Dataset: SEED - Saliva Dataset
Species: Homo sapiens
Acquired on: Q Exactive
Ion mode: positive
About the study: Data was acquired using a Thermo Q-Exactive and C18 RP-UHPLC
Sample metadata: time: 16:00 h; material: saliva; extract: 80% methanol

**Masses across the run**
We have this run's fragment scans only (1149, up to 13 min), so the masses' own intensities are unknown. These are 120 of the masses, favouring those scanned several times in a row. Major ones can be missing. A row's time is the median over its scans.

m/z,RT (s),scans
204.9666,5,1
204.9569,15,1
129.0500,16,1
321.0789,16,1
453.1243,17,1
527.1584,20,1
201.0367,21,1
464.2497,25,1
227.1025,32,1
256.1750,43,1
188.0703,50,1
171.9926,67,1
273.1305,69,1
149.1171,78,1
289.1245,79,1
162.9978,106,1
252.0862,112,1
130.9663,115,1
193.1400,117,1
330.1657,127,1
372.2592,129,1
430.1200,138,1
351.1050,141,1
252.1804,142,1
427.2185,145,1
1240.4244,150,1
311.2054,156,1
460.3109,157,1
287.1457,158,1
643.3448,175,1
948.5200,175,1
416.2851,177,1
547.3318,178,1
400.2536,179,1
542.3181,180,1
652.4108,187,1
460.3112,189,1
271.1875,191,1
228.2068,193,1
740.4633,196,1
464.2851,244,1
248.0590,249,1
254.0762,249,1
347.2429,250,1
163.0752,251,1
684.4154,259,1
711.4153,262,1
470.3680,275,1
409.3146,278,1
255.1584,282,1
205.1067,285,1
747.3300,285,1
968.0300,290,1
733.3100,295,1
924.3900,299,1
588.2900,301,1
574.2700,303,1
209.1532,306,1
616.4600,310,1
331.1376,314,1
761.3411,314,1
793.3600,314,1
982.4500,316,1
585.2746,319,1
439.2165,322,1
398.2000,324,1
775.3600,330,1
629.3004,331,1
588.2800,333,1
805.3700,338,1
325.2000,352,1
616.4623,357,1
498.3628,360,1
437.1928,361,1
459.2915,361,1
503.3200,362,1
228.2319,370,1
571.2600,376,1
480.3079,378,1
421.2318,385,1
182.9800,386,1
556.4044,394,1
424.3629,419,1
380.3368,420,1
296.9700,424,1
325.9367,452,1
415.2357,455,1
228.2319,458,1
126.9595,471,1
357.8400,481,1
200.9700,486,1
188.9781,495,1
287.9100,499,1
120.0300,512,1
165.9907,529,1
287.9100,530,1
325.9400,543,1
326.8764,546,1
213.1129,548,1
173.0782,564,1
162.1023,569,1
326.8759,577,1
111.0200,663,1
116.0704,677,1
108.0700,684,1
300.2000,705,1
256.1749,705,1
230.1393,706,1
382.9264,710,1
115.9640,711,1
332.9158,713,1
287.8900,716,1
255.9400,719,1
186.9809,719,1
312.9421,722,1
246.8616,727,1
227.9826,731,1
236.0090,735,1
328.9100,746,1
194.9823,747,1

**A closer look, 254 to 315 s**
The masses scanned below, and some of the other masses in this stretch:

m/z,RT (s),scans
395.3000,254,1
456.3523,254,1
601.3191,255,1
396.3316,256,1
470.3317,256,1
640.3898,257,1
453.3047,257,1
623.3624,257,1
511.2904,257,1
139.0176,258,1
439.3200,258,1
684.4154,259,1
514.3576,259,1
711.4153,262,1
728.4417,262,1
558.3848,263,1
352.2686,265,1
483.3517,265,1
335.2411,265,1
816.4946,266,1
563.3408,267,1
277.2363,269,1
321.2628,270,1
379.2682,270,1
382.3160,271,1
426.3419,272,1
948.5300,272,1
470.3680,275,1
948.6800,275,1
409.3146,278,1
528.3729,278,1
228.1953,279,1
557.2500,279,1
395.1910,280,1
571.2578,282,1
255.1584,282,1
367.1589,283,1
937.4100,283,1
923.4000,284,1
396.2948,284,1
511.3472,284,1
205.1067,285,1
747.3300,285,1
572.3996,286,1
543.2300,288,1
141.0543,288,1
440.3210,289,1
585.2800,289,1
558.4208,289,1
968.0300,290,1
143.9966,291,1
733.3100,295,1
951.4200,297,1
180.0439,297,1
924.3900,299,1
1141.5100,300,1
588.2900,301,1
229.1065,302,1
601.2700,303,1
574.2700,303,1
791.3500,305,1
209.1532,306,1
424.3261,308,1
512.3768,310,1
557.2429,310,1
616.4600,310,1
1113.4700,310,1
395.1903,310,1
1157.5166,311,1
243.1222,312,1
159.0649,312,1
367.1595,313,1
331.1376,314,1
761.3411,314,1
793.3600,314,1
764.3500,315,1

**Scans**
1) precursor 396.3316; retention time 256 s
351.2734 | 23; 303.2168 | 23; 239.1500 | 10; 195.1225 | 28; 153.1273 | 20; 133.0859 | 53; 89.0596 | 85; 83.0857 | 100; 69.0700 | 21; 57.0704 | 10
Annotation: Ion C20H46NO6+, likely [M+NH4]+ of C20H42O6; structure open. Likely class: Organooxygen compounds.
Structure candidates for C20H42O6 [M+NH4]+, most likely first:
  2-[2-[2-[2-(2-decoxyethoxy)ethoxy]ethoxy]ethoxy]ethanol, CCCCCCCCCCOCCOCCOCCOCCOCCO, p=0.10
  OCCCCCCCCCCCCOCCOCCOCCOCCO, p=0.08
  not listed, p=0.82
Peaks:
  m/z 351.2734 C18H39O6+
  m/z 195.1225 C8H19O5+
  m/z 153.1273 C10H17O+
  m/z 133.0859 C6H13O3+
  m/z 89.0596 C4H9O2+
  m/z 83.0857 C6H11+
  m/z 69.0700 C5H9+
  m/z 57.0704 C4H9+

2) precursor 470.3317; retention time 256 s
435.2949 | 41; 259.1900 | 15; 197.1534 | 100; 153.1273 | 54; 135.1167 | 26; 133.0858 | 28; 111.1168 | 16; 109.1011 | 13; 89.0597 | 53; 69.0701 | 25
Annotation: Ion C22H48NO9+, likely [M+NH4]+ of C22H44O9; structure open.
Structure candidates for C22H44O9 [M+NH4]+, most likely first:
  O=C(CCCCCCCCCO)OCCOCCOCCOCCOCCOCCO (in silico), p=0.12
  not listed, p=0.88
Peaks:
  m/z 435.2949 C22H43O8+
  m/z 197.1534 C12H21O2+
  m/z 153.1273 C10H17O+
  m/z 135.1167 C10H15+
  m/z 133.0858 C6H13O3+
  m/z 111.1168 C8H15+
  m/z 109.1011 C8H13+
  m/z 89.0597 C4H9O2+
  m/z 69.0701 C5H9+

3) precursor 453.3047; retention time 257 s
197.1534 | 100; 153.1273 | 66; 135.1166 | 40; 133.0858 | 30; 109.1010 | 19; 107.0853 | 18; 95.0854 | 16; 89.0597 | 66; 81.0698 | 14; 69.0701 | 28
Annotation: Appears at about the same time as scan 2, and the two masses fit one molecule, C22H44O9, as [M+NH4]+ there and [M+H]+ here. The ion is then C22H45O9+.
Peaks:
  m/z 197.1534 C12H21O2+
  m/z 153.1273 C10H17O+
  m/z 135.1166 C10H15+
  m/z 133.0858 C6H13O3+
  m/z 109.1010 C8H13+
  m/z 107.0853 C8H11+
  m/z 95.0854 C7H11+
  m/z 89.0597 C4H9O2+
  m/z 81.0698 C6H9+
  m/z 69.0701 C5H9+

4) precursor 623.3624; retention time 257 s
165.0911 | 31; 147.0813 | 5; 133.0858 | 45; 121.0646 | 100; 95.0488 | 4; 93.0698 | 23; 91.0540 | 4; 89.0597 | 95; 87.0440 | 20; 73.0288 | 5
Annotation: [M+H]+ of C30H54O13, probably OCCOCCOCCOCCOCCOCCOCCOCCOCCOCCOCCOCCOc1ccccc1. Likely class: Phenol ethers.
Structure candidates for C30H54O13 [M+H]+, most likely first:
  OCCOCCOCCOCCOCCOCCOCCOCCOCCOCCOCCOCCOc1ccccc1, p=0.72
  not listed, p=0.28
Peaks:
  m/z 165.0911 C10H13O2+ (piece *CCOCCOc1ccccc1)
  m/z 147.0813 C10H11O+
  m/z 133.0858 C6H13O3+ (piece *CCOCCOCCO)
  m/z 121.0646 C8H9O+ (piece *CCOc1ccccc1)
  m/z 95.0488 C6H7O+ (piece *Oc1ccccc1)
  m/z 93.0698 C7H9+
  m/z 91.0540 C7H7+
  m/z 89.0597 C4H9O2+ (piece *CCOCCO)
  m/z 87.0440 C4H7O2+
  m/z 73.0288 C3H5O2+

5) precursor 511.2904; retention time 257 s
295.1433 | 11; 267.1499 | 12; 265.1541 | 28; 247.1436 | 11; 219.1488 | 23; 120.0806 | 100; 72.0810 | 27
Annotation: Ion C28H39N4O5+, likely [M+H]+ of C28H38N4O5; structure open. Likely class: Polypeptides.
Structure candidates for C28H38N4O5 [M+H]+, most likely first:
  CC(C)C(N)C(=O)NC(Cc1ccccc1)C(=O)NC(Cc1ccccc1)C(=O)NC(C(=O)O)C(C)C (in silico), p=0.20
  Bilaid A, CC(C)C(NC(=O)C(N)Cc1ccccc1)C(=O)NC(C(=O)NC(Cc1ccccc1)C(=O)O)C(C)C, p=0.05
  not listed, p=0.75
Peaks:
  m/z 295.1433 C18H19N2O2+
  m/z 267.1499 C17H19N2O+
  m/z 265.1541 C14H21N2O3+
  m/z 247.1436 C14H19N2O2+
  m/z 219.1488 C13H19N2O+
  m/z 120.0806 C8H10N+
  m/z 72.0810 C4H10N+

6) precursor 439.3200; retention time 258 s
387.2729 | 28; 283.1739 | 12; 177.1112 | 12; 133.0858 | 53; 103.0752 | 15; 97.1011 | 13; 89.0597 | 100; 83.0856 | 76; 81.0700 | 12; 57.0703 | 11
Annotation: Tentative composition C29H43O3+. This spectrum alone may not be enough to confirm it.
Peaks:
  m/z 103.0752 C5H11O2+
  m/z 97.1011 C7H13+
  m/z 83.0856 C6H11+
  m/z 81.0700 C6H9+
  m/z 57.0703 C4H9+

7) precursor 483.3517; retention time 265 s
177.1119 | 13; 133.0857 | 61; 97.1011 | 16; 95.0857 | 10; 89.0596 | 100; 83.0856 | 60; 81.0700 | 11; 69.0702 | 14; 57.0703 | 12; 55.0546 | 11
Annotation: Tentative composition C24H51O9+. Another ion of the same compound would help confirm this.
Peaks:
  m/z 177.1119 C8H17O4+
  m/z 133.0857 C6H13O3+
  m/z 97.1011 C7H13+
  m/z 95.0857 C7H11+
  m/z 89.0596 C4H9O2+
  m/z 83.0856 C6H11+
  m/z 81.0700 C6H9+
  m/z 69.0702 C5H9+
  m/z 57.0703 C4H9+
  m/z 55.0546 C4H7+

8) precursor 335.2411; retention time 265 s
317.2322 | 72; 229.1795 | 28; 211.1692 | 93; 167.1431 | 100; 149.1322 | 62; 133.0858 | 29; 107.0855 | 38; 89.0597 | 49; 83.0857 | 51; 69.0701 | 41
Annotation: Fragments with one fitting formula: 167.1431 C11H19O+, 149.1322 C11H17+, 133.0858 C6H13O3+, 107.0855 C8H11+, 89.0597 C4H9O2+, 83.0857 C6H11+, 69.0701 C5H9+. No formula scored well. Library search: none.

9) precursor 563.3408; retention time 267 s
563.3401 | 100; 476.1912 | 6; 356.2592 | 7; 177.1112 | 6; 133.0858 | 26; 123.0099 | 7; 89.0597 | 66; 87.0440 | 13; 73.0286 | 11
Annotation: Ion C23H51N2O13+, likely [M+NH4]+ of C23H47NO13; structure open.
Structure candidates for C23H47NO13 [M+NH4]+, most likely first:
  NC(=O)OCCOCCOCCOCCOCCOCCOCCOCCOCCOCCOCCO (in silico), p=0.21
  not listed, p=0.79
Peaks:
  m/z 563.3401 precursor
  m/z 177.1112 C8H17O4+
  m/z 133.0858 C6H13O3+
  m/z 89.0597 C4H9O2+
  m/z 87.0440 C4H7O2+
  m/z 73.0286 C3H5O2+

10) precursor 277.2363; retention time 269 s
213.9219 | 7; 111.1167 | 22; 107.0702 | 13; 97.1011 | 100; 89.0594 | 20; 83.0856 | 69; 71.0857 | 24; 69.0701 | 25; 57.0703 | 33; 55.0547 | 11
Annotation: Tentative composition C15H33O4+.
Peaks:
  m/z 111.1167 C8H15+
  m/z 107.0702 C4H11O3+
  m/z 97.1011 C7H13+
  m/z 83.0856 C6H11+
  m/z 71.0857 C5H11+
  m/z 69.0701 C5H9+
  m/z 57.0703 C4H9+
  m/z 55.0547 C4H7+

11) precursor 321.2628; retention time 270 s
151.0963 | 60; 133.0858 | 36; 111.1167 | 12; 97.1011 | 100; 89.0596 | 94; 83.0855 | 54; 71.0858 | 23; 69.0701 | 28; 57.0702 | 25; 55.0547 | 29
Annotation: Ion C17H37O5+, likely [M+H]+ of C17H36O5; structure open. Likely class: Organooxygen compounds.
Structure candidates for C17H36O5 [M+H]+, most likely first:
  11-[2-[2-(2-hydroxyethoxy)ethoxy]ethoxy]undecan-1-ol, OCCCCCCCCCCCOCCOCCOCCO, p=0.06
  1-[2-[2-(2-hydroxyethoxy)ethoxy]ethoxy]undecan-2-ol, CCCCCCCCCC(O)COCCOCCOCCO, p=0.05
  not listed, p=0.89
Peaks:
  m/z 151.0963 C6H15O4+
  m/z 111.1167 C8H15+
  m/z 97.1011 C7H13+
  m/z 83.0855 C6H11+
  m/z 71.0858 C5H11+
  m/z 69.0701 C5H9+
  m/z 57.0702 C4H9+
  m/z 55.0547 C4H7+

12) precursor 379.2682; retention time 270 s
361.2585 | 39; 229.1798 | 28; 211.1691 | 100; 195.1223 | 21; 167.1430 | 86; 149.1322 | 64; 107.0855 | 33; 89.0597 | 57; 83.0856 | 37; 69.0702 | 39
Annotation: Losses from the precursor: H2O to 361.2585. Formula candidates: C19H39O7+ 0.94. Top candidate: [M+H]+ of C19H38O7. Assuming C19H39O7+: peaks explained: 361.2585 C19H37O6+, 229.1798 C13H25O3+, 195.1223 C8H19O5+, 167.1430 C11H19O+, 149.1322 C11H17+, 107.0855 C8H11+, 89.0597 C4H9O2+, 83.0856 C6H11+, 69.0702 C5H9+. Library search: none.

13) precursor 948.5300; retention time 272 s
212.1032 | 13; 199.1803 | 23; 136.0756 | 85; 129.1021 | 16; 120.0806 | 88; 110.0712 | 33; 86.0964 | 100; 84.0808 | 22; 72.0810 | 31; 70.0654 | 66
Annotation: Fragments with one fitting formula: 136.0756 C8H10NO+, 129.1021 C6H13N2O+, 120.0806 C8H10N+, 110.0712 C5H8N3+, 86.0964 C5H12N+, 84.0808 C5H10N+, 72.0810 C4H10N+, 70.0654 C4H8N+. No formula scored well. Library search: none.

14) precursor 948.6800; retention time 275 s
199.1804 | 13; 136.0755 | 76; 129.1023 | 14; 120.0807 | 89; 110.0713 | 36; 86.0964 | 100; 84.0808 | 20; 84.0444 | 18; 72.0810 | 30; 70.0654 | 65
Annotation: Fragments with one fitting formula: 136.0755 C8H10NO+, 129.1023 C6H13N2O+, 120.0807 C8H10N+, 110.0713 C5H8N3+, 86.0964 C5H12N+, 84.0808 C5H10N+, 84.0444 C4H6NO+, 72.0810 C4H10N+, 70.0654 C4H8N+. No formula scored well. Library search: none.

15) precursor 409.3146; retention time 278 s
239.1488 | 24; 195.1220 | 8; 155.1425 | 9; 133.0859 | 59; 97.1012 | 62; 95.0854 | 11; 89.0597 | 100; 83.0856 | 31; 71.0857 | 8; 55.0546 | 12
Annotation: Ion C21H45O7+, likely [M+H]+ of C21H44O7; structure open. Likely class: Organooxygen compounds.
Structure candidates for C21H44O7 [M+H]+, most likely first:
  CCCCCCCCCC(O)COCCOCCOCCOCCOCCO, p=0.09
  OCCCCCCCCCCCOCCOCCOCCOCCOCCO (in silico), p=0.05
  not listed, p=0.86
Peaks:
  m/z 239.1488 C10H23O6+
  m/z 195.1220 C8H19O5+
  m/z 155.1425 C10H19O+
  m/z 133.0859 C6H13O3+
  m/z 97.1012 C7H13+
  m/z 95.0854 C7H11+
  m/z 89.0597 C4H9O2+
  m/z 83.0856 C6H11+
  m/z 71.0857 C5H11+
  m/z 55.0546 C4H7+

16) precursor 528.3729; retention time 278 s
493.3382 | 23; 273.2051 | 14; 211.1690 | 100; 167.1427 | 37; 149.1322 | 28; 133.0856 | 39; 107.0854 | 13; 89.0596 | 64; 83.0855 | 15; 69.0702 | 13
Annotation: Fragments with one fitting formula: 167.1427 C11H19O+, 149.1322 C11H17+, 133.0856 C6H13O3+, 107.0854 C8H11+, 89.0596 C4H9O2+, 83.0855 C6H11+, 69.0702 C5H9+. Formula candidates: C25H54NO10+ 0.42. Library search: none.

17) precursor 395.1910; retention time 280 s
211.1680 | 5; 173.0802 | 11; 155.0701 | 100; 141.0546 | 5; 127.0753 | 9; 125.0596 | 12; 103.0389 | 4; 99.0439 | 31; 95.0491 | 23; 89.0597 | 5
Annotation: Ion C17H31O10+, likely [M+H]+ of C17H30O10; structure open.
Structure candidates for C17H30O10 [M+H]+, most likely first:
  COCC1OC(OC2C3COC(O3)C(OC)C2OC)C(OC)C(OC)C1O (in silico), p=0.10
  COCC1OC(OC2C3COC(O3)C(O)C2OC)C(OC)C(OC)C1OC (in silico), p=0.03
  COCC1OC(OC2C=C(OC)C(O)OC2CO)C(OC)C(OC)C1OC, p=0.03
  COCC1OC(OC2C3COC(O3)C(OC)C2OC)C(O)C(OC)C1OC (in silico), p=0.03
  not listed, p=0.81
Peaks:
  m/z 173.0802 C8H13O4+
  m/z 155.0701 C8H11O3+
  m/z 141.0546 C7H9O3+
  m/z 127.0753 C7H11O2+
  m/z 125.0596 C7H9O2+
  m/z 99.0439 C5H7O2+
  m/z 95.0491 C6H7O+
  m/z 89.0597 C4H9O2+

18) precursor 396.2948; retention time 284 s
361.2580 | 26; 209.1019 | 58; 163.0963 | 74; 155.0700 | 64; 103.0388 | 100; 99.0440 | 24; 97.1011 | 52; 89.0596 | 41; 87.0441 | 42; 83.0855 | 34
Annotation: Ion C19H42NO7+, likely [M+NH4]+ of C19H38O7; structure open. This scan alone may not settle the call.
Peaks:
  m/z 361.2580 C19H37O6+
  m/z 209.1019 C8H17O6+
  m/z 163.0963 C7H15O4+
  m/z 155.0700 C8H11O3+
  m/z 103.0388 C4H7O3+
  m/z 99.0440 C5H7O2+
  m/z 97.1011 C7H13+
  m/z 89.0596 C4H9O2+
  m/z 87.0441 C4H7O2+
  m/z 83.0855 C6H11+

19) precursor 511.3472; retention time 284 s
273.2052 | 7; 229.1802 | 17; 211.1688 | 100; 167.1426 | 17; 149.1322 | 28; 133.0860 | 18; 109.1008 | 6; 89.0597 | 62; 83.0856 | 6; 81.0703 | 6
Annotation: Level 4: C25H50O10 | [M+H]+.
Peaks:
  m/z 273.2052 C15H29O4+
  m/z 229.1802 C13H25O3+
  m/z 211.1688 C13H23O2+
  m/z 167.1426 C11H19O+
  m/z 149.1322 C11H17+
  m/z 133.0860 C6H13O3+
  m/z 109.1008 C8H13+
  m/z 89.0597 C4H9O2+
  m/z 83.0856 C6H11+
  m/z 81.0703 C6H9+

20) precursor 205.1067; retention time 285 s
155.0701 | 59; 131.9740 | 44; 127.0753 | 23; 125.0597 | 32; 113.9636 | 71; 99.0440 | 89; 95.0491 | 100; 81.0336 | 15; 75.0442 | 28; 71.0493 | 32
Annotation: Composition C9H17O5+; not identified further.
Peaks:
  m/z 155.0701 C8H11O3+
  m/z 127.0753 C7H11O2+
  m/z 125.0597 C7H9O2+
  m/z 99.0440 C5H7O2+
  m/z 95.0491 C6H7O+
  m/z 81.0336 C5H5O+
  m/z 75.0442 C3H7O2+
  m/z 71.0493 C4H7O+

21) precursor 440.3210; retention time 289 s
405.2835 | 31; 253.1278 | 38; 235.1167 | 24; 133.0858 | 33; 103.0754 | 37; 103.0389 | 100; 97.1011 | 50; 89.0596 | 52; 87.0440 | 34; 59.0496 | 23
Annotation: Ion C21H46NO8+, likely [M+NH4]+ of C21H42O8; structure open.
Peaks:
  m/z 405.2835 C21H41O7+
  m/z 253.1278 C10H21O7+
  m/z 235.1167 C10H19O6+
  m/z 133.0858 C6H13O3+
  m/z 103.0754 C5H11O2+
  m/z 103.0389 C4H7O3+
  m/z 97.1011 C7H13+
  m/z 89.0596 C4H9O2+
  m/z 87.0440 C4H7O2+
  m/z 59.0496 C3H7O+

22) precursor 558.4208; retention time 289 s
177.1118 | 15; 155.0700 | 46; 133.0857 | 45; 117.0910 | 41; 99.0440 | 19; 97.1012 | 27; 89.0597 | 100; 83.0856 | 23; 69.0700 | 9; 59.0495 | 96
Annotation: Ion C27H60NO10+, likely [M+NH4]+ of C27H56O10; structure open.
Structure candidates for C27H56O10 [M+NH4]+, most likely first:
  OCCCCCCCCCCCOCCOCCOCCOCCOCCOCCOCCOCCO (in silico), p=0.09
  CCCCCCCCCC(O)COCCOCCOCCOCCOCCOCCOCCOCCO, p=0.06
  not listed, p=0.85
Peaks:
  m/z 177.1118 C8H17O4+
  m/z 155.0700 C8H11O3+
  m/z 133.0857 C6H13O3+
  m/z 117.0910 C6H13O2+
  m/z 99.0440 C5H7O2+
  m/z 97.1012 C7H13+
  m/z 89.0597 C4H9O2+
  m/z 83.0856 C6H11+
  m/z 69.0700 C5H9+
  m/z 59.0495 C3H7O+

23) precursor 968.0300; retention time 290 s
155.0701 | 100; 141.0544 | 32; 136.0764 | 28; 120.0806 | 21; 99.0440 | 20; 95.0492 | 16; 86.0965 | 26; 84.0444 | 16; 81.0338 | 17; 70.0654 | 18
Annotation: Fragments with one fitting formula: 155.0701 C8H11O3+, 141.0544 C7H9O3+, 120.0806 C8H10N+, 99.0440 C5H7O2+, 95.0492 C6H7O+, 86.0965 C5H12N+, 84.0444 C4H6NO+, 81.0338 C5H5O+, 70.0654 C4H8N+. No formula scored well. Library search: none.

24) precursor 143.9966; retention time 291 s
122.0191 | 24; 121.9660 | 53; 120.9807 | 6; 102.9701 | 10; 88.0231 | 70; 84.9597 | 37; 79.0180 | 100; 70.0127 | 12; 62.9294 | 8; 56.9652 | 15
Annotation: Fragments with one fitting formula: 79.0180 C5H3O+. No formula scored well. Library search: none.

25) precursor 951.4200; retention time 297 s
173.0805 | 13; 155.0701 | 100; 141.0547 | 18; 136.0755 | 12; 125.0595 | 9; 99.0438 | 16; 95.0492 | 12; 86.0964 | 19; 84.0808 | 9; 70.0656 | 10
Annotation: Fragments with one fitting formula: 155.0701 C8H11O3+, 141.0547 C7H9O3+, 136.0755 C8H10NO+, 125.0595 C7H9O2+, 99.0438 C5H7O2+, 95.0492 C6H7O+, 86.0964 C5H12N+, 84.0808 C5H10N+, 70.0656 C4H8N+. No formula scored well. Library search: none.

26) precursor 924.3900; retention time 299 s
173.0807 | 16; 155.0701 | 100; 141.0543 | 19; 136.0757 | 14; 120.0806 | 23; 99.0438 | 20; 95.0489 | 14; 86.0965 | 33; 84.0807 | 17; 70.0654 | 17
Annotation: Fragments with one fitting formula: 173.0807 C8H13O4+, 155.0701 C8H11O3+, 141.0543 C7H9O3+, 136.0757 C8H10NO+, 120.0806 C8H10N+, 99.0438 C5H7O2+, 95.0489 C6H7O+, 86.0965 C5H12N+, 84.0807 C5H10N+, 70.0654 C4H8N+. No formula scored well. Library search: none.

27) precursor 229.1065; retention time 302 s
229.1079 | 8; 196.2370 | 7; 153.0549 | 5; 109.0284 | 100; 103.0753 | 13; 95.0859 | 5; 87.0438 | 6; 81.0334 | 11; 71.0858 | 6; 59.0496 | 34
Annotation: [M+H]+ of C11H16O5, probably 5-[2-(2-methoxyethoxy)ethoxymethyl]furan-2-carbaldehyde, COCCOCCOCc1ccc(C=O)o1.
Structure candidates for C11H16O5 [M+H]+, most likely first:
  5-[2-(2-methoxyethoxy)ethoxymethyl]furan-2-carbaldehyde, COCCOCCOCc1ccc(C=O)o1, p=0.74
  not listed, p=0.26
Peaks:
  m/z 229.1079 precursor
  m/z 153.0549 C8H9O3+ (piece *CCOCc1ccc(C=O)o1)
  m/z 109.0284 C6H5O2+ (piece *Cc1ccc(C=O)o1)
  m/z 103.0753 C5H11O2+
  m/z 95.0859 C7H11+
  m/z 87.0438 C4H7O2+
  m/z 81.0334 C5H5O+
  m/z 71.0858 C5H11+
  m/z 59.0496 C3H7O+

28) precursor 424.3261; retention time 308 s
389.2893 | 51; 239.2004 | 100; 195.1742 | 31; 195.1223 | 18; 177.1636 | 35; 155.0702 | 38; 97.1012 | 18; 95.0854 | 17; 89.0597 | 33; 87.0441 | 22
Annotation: Ion C21H46NO7+, likely [M+NH4]+ of C21H42O7; structure open. This scan alone may not settle the call.
Structure candidates for C21H42O7 [M+NH4]+, most likely first:
  C=CCOCC(C)OCC(C)OCC(C)OCC(C)OCC(C)OCC(C)O, p=0.34
  C=CCOC(C)COC(C)COC(C)COC(C)COC(C)COC(C)CO (in silico), p=0.03
  not listed, p=0.63
Peaks:
  m/z 389.2893 C21H41O6+
  m/z 195.1742 C13H23O+
  m/z 195.1223 C8H19O5+
  m/z 177.1636 C13H21+
  m/z 155.0702 C8H11O3+
  m/z 97.1012 C7H13+
  m/z 95.0854 C7H11+
  m/z 89.0597 C4H9O2+
  m/z 87.0441 C4H7O2+

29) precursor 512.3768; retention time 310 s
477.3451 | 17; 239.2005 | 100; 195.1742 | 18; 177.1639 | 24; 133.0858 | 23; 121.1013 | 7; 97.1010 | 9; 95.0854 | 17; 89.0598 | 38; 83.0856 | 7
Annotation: Fragments with one fitting formula: 133.0858 C6H13O3+, 121.1013 C9H13+, 97.1010 C7H13+, 95.0854 C7H11+, 89.0598 C4H9O2+, 83.0856 C6H11+. No formula scored well. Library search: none.

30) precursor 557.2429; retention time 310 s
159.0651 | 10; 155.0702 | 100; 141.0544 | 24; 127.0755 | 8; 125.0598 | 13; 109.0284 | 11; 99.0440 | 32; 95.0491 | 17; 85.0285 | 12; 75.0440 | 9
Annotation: Composition C23H41O15+; not identified further.
Peaks:
  m/z 159.0651 C7H11O4+
  m/z 155.0702 C8H11O3+
  m/z 141.0544 C7H9O3+
  m/z 127.0755 C7H11O2+
  m/z 125.0598 C7H9O2+
  m/z 109.0284 C6H5O2+
  m/z 99.0440 C5H7O2+
  m/z 95.0491 C6H7O+
  m/z 85.0285 C4H5O2+
  m/z 75.0440 C3H7O2+

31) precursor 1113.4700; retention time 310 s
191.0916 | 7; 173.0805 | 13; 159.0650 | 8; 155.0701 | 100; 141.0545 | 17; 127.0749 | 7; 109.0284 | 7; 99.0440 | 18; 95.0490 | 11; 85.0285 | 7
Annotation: Fragments with one fitting formula: 159.0650 C7H11O4+, 155.0701 C8H11O3+, 141.0545 C7H9O3+, 127.0749 C7H11O2+, 109.0284 C6H5O2+, 99.0440 C5H7O2+, 95.0490 C6H7O+, 85.0285 C4H5O2+. No formula scored well. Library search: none.

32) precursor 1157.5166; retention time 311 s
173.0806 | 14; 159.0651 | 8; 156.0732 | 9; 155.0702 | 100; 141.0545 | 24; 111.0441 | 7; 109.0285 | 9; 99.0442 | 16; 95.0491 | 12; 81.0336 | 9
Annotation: Fragments with one fitting formula: 173.0806 C8H13O4+, 159.0651 C7H11O4+, 155.0702 C8H11O3+, 141.0545 C7H9O3+, 111.0441 C6H7O2+, 109.0285 C6H5O2+, 99.0442 C5H7O2+, 95.0491 C6H7O+, 81.0336 C5H5O+. No formula scored well. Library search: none.

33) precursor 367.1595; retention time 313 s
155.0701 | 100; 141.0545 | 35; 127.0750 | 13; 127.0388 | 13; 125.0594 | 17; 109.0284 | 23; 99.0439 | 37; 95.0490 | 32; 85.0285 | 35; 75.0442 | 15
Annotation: Tentative composition C15H27O10+.
Peaks:
  m/z 155.0701 C8H11O3+
  m/z 141.0545 C7H9O3+
  m/z 127.0750 C7H11O2+
  m/z 127.0388 C6H7O3+
  m/z 125.0594 C7H9O2+
  m/z 109.0284 C6H5O2+
  m/z 99.0439 C5H7O2+
  m/z 95.0490 C6H7O+
  m/z 85.0285 C4H5O2+
  m/z 75.0442 C3H7O2+

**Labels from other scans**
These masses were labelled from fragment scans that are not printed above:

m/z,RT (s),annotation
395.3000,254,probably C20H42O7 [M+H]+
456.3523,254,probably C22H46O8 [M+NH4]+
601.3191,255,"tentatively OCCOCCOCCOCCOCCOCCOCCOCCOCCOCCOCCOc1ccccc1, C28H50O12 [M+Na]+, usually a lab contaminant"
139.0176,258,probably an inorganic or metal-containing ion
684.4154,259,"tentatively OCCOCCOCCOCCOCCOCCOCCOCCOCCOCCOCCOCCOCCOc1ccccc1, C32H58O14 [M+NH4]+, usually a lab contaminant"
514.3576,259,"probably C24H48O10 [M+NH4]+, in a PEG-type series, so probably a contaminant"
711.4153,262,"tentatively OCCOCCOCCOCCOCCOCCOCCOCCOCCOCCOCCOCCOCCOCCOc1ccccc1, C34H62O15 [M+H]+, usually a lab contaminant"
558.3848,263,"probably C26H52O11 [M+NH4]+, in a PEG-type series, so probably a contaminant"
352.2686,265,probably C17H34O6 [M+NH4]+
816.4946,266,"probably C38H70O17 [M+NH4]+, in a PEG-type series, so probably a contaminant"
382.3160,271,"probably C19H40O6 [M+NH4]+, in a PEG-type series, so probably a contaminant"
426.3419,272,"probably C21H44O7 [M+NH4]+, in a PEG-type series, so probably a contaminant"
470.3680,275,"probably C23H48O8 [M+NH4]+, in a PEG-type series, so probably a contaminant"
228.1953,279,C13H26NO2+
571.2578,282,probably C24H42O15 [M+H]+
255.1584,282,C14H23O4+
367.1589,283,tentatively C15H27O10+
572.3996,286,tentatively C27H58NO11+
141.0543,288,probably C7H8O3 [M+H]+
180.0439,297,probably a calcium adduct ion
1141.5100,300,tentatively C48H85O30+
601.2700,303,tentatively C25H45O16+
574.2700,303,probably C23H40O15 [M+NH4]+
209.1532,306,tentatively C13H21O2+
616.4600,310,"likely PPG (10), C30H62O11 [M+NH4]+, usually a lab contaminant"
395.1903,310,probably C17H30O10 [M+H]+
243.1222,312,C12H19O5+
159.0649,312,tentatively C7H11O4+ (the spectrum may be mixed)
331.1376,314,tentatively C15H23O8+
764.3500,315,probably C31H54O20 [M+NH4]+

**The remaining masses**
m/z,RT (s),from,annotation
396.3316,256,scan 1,probably C20H42O6 [M+NH4]+
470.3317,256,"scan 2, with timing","probably [M+NH4]+ of the molecule that gives 453.3047 (C22H44O9), in a PEG-type series, so probably a contaminant"
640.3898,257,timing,"probably [M+NH4]+ of the molecule that gives 623.3624 (C30H54O13), usually a lab contaminant"
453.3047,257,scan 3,"probably C22H44O9 [M+H]+, in a PEG-type series, so probably a contaminant"
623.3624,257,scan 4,"likely OCCOCCOCCOCCOCCOCCOCCOCCOCCOCCOCCOCCOc1ccccc1, C30H54O13 [M+H]+, usually a lab contaminant"
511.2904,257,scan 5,probably C28H38N4O5 [M+H]+
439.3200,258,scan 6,tentatively C29H43O3+
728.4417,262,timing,"probably [M+NH4]+ of the molecule that gives 711.4153 (C34H62O15), usually a lab contaminant"
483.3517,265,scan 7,tentatively C24H51O9+
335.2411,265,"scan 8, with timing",probably [M+H]+ of the molecule that gives 352.2686 (C17H34O6)
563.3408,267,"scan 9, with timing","probably C23H47NO13 [M+NH4]+, though it may just be [M+Na]+ of the molecule that gives 558.3848 (C26H52O11)"
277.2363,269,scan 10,tentatively C15H33O4+
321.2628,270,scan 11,probably C17H36O5 [M+H]+
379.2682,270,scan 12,unknown
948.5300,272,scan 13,unknown
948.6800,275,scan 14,unknown
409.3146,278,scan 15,probably C21H44O7 [M+H]+
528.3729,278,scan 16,unknown
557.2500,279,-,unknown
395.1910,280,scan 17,probably C17H30O10 [M+H]+
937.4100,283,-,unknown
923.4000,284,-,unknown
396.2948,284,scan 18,probably C19H38O7 [M+NH4]+
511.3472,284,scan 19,probably C25H50O10 [M+H]+
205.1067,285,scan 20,C9H17O5+
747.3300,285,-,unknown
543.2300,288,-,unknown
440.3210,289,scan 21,probably C21H42O8 [M+NH4]+
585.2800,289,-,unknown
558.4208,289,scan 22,"probably C27H56O10 [M+NH4]+, in a PEG-type series, so probably a contaminant"
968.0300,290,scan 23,unknown
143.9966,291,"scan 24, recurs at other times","unknown (perhaps background, or a peak's tail)"
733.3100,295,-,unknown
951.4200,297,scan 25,unknown
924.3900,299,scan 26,unknown
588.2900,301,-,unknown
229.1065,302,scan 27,"likely 5-[2-(2-methoxyethoxy)ethoxymethyl]furan-2-carbaldehyde, C11H16O5 [M+H]+"
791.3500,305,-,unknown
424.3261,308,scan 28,probably C21H42O7 [M+NH4]+
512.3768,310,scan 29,unknown
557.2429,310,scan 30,C23H41O15+
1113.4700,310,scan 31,unknown
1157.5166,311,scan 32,unknown
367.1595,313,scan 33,tentatively C15H27O10+
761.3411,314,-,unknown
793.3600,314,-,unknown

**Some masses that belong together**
- At 257 s, 2 masses probably come from one molecule, C22H44O9, in a PEG-type series, so probably a contaminant: 453.3047 [M+H]+ and 470.3317 [M+NH4]+.
- At 257 s, 2 masses probably come from one molecule, likely OCCOCCOCCOCCOCCOCCOCCOCCOCCOCCOCCOCCOc1ccccc1 (C30H54O13), usually a lab contaminant: 623.3624 [M+H]+ and 640.3898 [M+NH4]+.
- At 262 s, 2 masses probably come from one molecule, tentatively OCCOCCOCCOCCOCCOCCOCCOCCOCCOCCOCCOCCOCCOCCOc1ccccc1 (C34H62O15), usually a lab contaminant: 711.4153 [M+H]+ and 728.4417 [M+NH4]+.
- At 265 s, 2 masses probably come from one molecule, C17H34O6: 352.2686 [M+NH4]+ and 335.2411 [M+H]+.